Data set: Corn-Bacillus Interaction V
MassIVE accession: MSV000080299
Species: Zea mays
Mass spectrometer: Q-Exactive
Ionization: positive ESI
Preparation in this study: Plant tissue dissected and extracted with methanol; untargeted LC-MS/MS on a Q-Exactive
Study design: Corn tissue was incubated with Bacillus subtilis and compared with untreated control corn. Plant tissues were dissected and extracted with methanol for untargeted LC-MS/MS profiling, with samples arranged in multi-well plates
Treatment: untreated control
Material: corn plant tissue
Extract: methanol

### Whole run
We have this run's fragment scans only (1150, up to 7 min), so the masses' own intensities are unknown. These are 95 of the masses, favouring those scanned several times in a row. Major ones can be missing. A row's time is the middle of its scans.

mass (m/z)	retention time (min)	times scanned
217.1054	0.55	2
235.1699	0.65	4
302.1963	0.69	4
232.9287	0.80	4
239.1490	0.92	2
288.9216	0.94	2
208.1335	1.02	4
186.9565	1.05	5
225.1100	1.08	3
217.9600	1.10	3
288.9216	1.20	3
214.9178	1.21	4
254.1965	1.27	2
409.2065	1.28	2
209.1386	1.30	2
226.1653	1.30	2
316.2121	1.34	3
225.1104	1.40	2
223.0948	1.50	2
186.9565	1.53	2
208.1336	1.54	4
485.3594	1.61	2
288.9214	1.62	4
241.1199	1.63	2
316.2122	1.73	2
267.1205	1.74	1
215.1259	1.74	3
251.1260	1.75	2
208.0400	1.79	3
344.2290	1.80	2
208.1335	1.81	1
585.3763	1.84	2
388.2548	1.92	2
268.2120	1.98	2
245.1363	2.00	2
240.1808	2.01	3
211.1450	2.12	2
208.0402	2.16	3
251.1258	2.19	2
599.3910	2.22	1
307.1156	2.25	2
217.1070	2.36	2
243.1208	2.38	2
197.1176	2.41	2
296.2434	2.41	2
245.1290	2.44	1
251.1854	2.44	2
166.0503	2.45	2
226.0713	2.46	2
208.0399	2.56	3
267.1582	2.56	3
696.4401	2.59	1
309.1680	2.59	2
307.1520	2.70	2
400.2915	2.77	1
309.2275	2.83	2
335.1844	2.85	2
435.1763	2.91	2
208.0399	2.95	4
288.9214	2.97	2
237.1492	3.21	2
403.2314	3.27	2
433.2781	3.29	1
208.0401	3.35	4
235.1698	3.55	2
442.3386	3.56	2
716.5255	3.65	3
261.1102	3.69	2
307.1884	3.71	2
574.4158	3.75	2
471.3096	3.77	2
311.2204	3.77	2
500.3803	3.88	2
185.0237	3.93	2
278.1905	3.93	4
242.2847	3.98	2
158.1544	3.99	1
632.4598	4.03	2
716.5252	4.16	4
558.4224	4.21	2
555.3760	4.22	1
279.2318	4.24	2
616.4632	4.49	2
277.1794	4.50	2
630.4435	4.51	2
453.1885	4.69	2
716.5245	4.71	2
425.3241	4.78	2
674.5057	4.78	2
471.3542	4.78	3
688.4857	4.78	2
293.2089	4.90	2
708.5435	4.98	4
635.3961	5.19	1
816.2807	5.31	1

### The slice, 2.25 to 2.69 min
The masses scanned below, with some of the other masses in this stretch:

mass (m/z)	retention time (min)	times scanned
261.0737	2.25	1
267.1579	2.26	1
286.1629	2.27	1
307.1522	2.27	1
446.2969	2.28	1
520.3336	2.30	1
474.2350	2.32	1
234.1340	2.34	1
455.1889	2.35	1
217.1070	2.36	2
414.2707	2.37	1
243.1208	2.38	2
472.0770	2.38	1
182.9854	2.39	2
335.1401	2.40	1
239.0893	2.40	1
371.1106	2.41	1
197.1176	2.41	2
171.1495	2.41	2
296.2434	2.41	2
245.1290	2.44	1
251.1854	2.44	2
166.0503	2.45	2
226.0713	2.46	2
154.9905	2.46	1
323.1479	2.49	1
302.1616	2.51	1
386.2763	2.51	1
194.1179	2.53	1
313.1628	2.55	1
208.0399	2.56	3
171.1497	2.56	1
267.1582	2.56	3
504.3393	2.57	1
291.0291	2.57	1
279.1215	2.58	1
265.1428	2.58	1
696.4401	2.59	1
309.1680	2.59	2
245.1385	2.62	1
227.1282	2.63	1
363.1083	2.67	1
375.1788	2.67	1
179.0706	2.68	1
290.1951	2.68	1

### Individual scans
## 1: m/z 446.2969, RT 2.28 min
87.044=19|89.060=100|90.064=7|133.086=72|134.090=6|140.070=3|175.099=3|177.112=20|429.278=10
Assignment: Ion C19H44NO10+, likely [M+NH4]+ of C19H40O10; structure open.
Possible structures for C19H40O10 [M+NH4]+ (probability):
  0.27 CC(O)COCCOCCOCCOCCOCCOCCOCCOCCO
  0.09 CC(CO)OCCOCCOCCOCCOCCOCCOCCOCCO (in silico)
  0.07 nonaethylene glycol monomethyl ether, COCCOCCOCCOCCOCCOCCOCCOCCOCCO
  0.04 OCCCOCCOCCOCCOCCOCCOCCOCCOCCO (in silico)
  0.53 none of these
Peak assignments:
  87.044 = C4H7O2+
  89.060 = C4H9O2+
  133.086 = C6H13O3+
  177.112 = C8H17O4+

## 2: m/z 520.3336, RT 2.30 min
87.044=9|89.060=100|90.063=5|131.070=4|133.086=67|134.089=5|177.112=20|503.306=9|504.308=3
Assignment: Putatively undecaethylene glycol (C22H46O12, [M+NH4]+): OCCOCCOCCOCCOCCOCCOCCOCCOCCOCCOCCO.
Peak assignments:
  87.044 = C4H7O2+
  89.060 = C4H9O2+ (piece *CCOCCO)
  131.070 = C6H11O3+
  133.086 = C6H13O3+ (piece *CCOCCOCCO)
  177.112 = C8H17O4+ (piece *CCOCCOCCOCCO)
  503.306 = C22H47O12+ loss of NH3

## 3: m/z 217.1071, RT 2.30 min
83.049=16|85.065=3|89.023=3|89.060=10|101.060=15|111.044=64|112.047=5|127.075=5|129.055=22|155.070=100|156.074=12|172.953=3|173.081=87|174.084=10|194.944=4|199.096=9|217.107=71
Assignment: Composition C10H17O5+; not identified further.
Peak assignments:
  83.049 = C5H7O+
  89.060 = C4H9O2+
  101.060 = C5H9O2+
  111.044 = C6H7O2+
  127.075 = C7H11O2+ loss of C3H6O3
  129.055 = C6H9O3+ loss of C4H8O2
  155.070 = C8H11O3+ loss of C2H6O2
  173.081 = C8H13O4+ loss of C2H4O
  199.096 = C10H15O4+ loss of H2O
  217.107 = C10H17O5+ precursor

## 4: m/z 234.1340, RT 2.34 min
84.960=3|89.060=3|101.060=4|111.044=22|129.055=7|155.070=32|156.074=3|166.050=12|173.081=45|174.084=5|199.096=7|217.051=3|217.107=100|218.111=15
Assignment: Composition C10H20NO5+; not identified further.
Peak assignments:
  101.060 = C5H9O2+
  111.044 = C6H7O2+
  129.055 = C6H9O3+
  155.070 = C8H11O3+
  173.081 = C8H13O4+ loss of C2H7NO
  199.096 = C10H15O4+ loss of H2O + NH3
  217.107 = C10H17O5+ loss of NH3

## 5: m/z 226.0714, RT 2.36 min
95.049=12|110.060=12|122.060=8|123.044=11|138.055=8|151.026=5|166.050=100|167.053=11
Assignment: Tentatively HDMBOA, COc1ccc2c(c1)OC(O)C(=O)N2OC (C10H11NO5, [M+H]+).
Possible structures for C10H11NO5 [M+H]+ (probability):
  0.66 HDMBOA, COc1ccc2c(c1)OC(O)C(=O)N2OC
  0.04 4-hydroxy-2,7-dimethoxy-1,4-benzoxazin-3-one, COc1ccc2c(c1)OC(OC)C(=O)N2O
  0.03 COC(=O)C(=O)Nc1cc(OC)ccc1O (in silico)
  0.27 none of these
Peak assignments:
  95.049 = C6H7O+
  110.060 = C6H8NO+
  122.060 = C7H8NO+
  123.044 = C7H7O2+
  138.055 = C7H8NO2+ loss of C3H4O3
  166.050 = C8H8NO3+ loss of C2H4O2

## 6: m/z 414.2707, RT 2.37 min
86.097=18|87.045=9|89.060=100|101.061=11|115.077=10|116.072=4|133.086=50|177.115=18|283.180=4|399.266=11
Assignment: Ion formula probably C18H40NO9+. This spectrum alone may not be enough to confirm it.
Possible structures (probability):
  0.07 C=COCCOCCOCCOCCOCCOCCOCCOCCO as [M+NH4]+
  0.04 NCCOCCOCCOCCOCCOCCOCCOCCOCCO as [M+H]+
  0.89 none of these
Peak assignments:
  87.045 = C4H7O2+
  89.060 = C4H9O2+
  101.061 = C5H9O2+
  133.086 = C6H13O3+
  177.115 = C11H15NO+•

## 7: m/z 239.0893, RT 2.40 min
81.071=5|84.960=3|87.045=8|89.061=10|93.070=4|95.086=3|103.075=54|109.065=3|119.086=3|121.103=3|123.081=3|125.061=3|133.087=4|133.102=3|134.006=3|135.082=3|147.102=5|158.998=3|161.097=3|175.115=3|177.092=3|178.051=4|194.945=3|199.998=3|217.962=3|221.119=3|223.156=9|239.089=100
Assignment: Tentatively Lactone G (AA-DEG), O=C1CCCCC(=O)OCCOCCO1 (C10H16O5, [M+Na]+). This ion alone may not settle the call.
Peak assignments:
  81.071 = C6H9+
  87.045 = C4H7O2+
  93.070 = C7H9+
  95.086 = C7H11+
  103.075 = C5H11O2+
  109.065 = C7H9O+
  119.086 = C9H11+
  123.081 = C8H11O+
  147.102 = C7H15O3+ loss of C3HNaO2
  239.089 = C10H16NaO5+ precursor

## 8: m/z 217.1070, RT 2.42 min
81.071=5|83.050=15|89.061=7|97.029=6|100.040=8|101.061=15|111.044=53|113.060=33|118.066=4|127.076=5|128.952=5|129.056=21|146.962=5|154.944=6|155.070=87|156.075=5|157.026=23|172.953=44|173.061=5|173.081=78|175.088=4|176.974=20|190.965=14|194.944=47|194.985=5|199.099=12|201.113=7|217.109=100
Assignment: Appears at about the same time as scan 7, and the two masses fit one molecule, C10H16O5, as [M+Na]+ there and [M+H]+ here. Going by this scan only: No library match. Ranked ion formulas (unconfirmed): C10H17O5+ 0.56. The first would be C10H16O5 as [M+H]+. If C10H17O5+: peaks explained: 173.081 C8H13O4+, 155.070 C8H11O3+, 127.076 C7H11O2+, 113.060 C6H9O2+, 111.044 C6H7O2+, 101.061 C5H9O2+, 97.029 C5H5O2+, 89.061 C4H9O2+, 83.050 C5H7O+, 81.071 C6H9+.

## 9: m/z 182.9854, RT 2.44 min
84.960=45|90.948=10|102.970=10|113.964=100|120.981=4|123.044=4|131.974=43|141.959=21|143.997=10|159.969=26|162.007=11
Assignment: Reads as inorganic or metal-containing ion.

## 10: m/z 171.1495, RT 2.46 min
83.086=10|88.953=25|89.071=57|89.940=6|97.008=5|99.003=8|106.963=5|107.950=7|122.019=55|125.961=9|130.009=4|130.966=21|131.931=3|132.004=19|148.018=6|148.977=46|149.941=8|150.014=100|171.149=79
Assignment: Ion formula probably C9H19N2O+. This ion alone may not settle the call. Some main peaks are unassigned, so the spectrum may be mixed.

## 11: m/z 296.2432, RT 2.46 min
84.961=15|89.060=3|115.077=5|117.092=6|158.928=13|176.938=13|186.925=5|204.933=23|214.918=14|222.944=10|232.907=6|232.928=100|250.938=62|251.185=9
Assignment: Reads as inorganic or metal-containing ion. This scan alone may not settle the call.

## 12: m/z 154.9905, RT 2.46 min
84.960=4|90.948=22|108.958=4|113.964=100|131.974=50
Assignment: Reads as inorganic or metal-containing ion.

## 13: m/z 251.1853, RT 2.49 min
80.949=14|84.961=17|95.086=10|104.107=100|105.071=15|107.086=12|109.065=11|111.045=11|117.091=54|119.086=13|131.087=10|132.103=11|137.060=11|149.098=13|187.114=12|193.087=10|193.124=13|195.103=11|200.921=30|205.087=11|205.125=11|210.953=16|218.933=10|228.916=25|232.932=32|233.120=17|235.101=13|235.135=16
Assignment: Ion formula probably C12H27O5+. This scan alone may not settle the call. Some main peaks are unassigned, so the spectrum may be mixed.

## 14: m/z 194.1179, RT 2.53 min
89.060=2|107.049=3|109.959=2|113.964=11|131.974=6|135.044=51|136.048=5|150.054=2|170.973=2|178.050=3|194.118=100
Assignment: Ion formula probably C11H16NO2+.
Peak assignments:
  107.049 = C7H7O+ loss of C4H9NO
  135.044 = C8H7O2+ loss of C3H9N
  150.054 = C8H8NO2+ loss of C3H8
  194.118 = C11H16NO2+ precursor

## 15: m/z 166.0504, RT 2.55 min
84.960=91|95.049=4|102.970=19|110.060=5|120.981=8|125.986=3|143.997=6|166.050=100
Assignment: Ion formula probably C8H8NO3+. May be an in-source fragment. Some main peaks are unassigned, so the spectrum may be mixed.

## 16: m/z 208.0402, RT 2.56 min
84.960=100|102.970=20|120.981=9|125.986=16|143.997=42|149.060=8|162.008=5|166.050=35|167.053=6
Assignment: Reads as calcium adduct ion (CaC7H10N3O2+). This scan alone may not settle the call.

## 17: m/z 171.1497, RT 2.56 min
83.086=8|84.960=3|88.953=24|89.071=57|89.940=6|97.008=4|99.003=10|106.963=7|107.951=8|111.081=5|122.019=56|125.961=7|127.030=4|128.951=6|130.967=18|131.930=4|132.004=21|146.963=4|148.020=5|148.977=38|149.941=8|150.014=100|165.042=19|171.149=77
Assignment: Ion formula probably C9H19N2O+. This ion alone may not settle the call. Some main peaks are unassigned, so the spectrum may be mixed.

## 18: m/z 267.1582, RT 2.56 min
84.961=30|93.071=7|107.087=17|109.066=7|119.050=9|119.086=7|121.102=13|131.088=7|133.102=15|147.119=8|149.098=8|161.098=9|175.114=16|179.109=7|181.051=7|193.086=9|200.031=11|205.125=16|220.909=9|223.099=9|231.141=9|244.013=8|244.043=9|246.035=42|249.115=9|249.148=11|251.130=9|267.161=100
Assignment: Composition C15H23O4+; not identified further. This scan alone may not settle the call.

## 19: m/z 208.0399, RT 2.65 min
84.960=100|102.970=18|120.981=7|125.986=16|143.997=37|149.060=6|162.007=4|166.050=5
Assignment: Reads as calcium adduct ion (CaC7H10N3O2+).

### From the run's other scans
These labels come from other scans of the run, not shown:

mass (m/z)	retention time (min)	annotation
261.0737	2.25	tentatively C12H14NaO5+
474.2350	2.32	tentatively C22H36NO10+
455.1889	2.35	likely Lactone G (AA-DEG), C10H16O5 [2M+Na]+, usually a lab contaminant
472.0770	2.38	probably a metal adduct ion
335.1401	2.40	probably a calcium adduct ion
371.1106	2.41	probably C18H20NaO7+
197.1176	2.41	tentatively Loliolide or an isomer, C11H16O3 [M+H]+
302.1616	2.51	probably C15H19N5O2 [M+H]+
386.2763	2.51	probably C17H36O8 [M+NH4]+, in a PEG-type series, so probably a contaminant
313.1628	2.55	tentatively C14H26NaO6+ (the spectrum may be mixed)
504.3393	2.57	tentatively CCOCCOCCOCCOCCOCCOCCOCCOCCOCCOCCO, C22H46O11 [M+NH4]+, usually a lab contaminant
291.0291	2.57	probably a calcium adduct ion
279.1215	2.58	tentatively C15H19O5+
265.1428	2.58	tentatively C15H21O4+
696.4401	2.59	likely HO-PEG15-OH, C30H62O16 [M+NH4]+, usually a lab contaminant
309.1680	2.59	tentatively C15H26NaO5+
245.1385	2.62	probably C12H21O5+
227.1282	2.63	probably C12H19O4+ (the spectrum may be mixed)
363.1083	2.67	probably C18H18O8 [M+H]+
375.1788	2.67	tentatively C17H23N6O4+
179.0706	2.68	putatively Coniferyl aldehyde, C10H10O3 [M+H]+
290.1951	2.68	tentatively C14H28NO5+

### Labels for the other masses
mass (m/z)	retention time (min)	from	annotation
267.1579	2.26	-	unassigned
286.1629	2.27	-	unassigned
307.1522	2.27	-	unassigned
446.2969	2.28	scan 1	probably C19H40O10 [M+NH4]+, in a PEG-type series, so probably a contaminant
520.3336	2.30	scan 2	putatively undecaethylene glycol, C22H46O12 [M+NH4]+, usually a lab contaminant
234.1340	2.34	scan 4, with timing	probably [M+NH4]+ of the molecule that gives 455.1889 (likely Lactone G (AA-DEG)), usually a lab contaminant
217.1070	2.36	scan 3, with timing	probably [M+H]+ of the molecule that gives 455.1889 (likely Lactone G (AA-DEG)), usually a lab contaminant
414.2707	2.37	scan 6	tentatively C18H40NO9+
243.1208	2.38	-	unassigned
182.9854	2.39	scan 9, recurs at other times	probably an inorganic or metal-containing ion (perhaps background, or a peak's tail)
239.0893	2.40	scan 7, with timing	probably [M+Na]+ of the molecule that gives 455.1889 (likely Lactone G (AA-DEG)), usually a lab contaminant
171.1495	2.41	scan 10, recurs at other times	tentatively C9H19N2O+ (the spectrum may be mixed) (perhaps background, or a peak's tail)
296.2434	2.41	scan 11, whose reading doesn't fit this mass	unassigned
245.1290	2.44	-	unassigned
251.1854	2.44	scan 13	tentatively C12H27O5+ (the spectrum may be mixed)
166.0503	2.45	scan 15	tentatively C8H8NO3+ (the spectrum may be mixed)
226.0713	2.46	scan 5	tentatively HDMBOA, C10H11NO5 [M+H]+
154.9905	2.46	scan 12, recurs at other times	probably an inorganic or metal-containing ion (perhaps background, or a peak's tail)
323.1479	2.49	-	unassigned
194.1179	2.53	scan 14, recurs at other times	tentatively C11H16NO2+ (perhaps background, or a peak's tail)
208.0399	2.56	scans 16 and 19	probably a calcium adduct ion
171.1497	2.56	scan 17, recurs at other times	tentatively C9H19N2O+ (the spectrum may be mixed) (perhaps background, or a peak's tail)
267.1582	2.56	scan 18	probably C15H23O4+

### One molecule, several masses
- At 2.35 min, 4 masses probably come from one molecule, likely Lactone G (AA-DEG) (C10H16O5), usually a lab contaminant: 455.1889 [2M+Na]+, 217.1070 [M+H]+, 239.0893 [M+Na]+ and 234.1340 [M+NH4]+.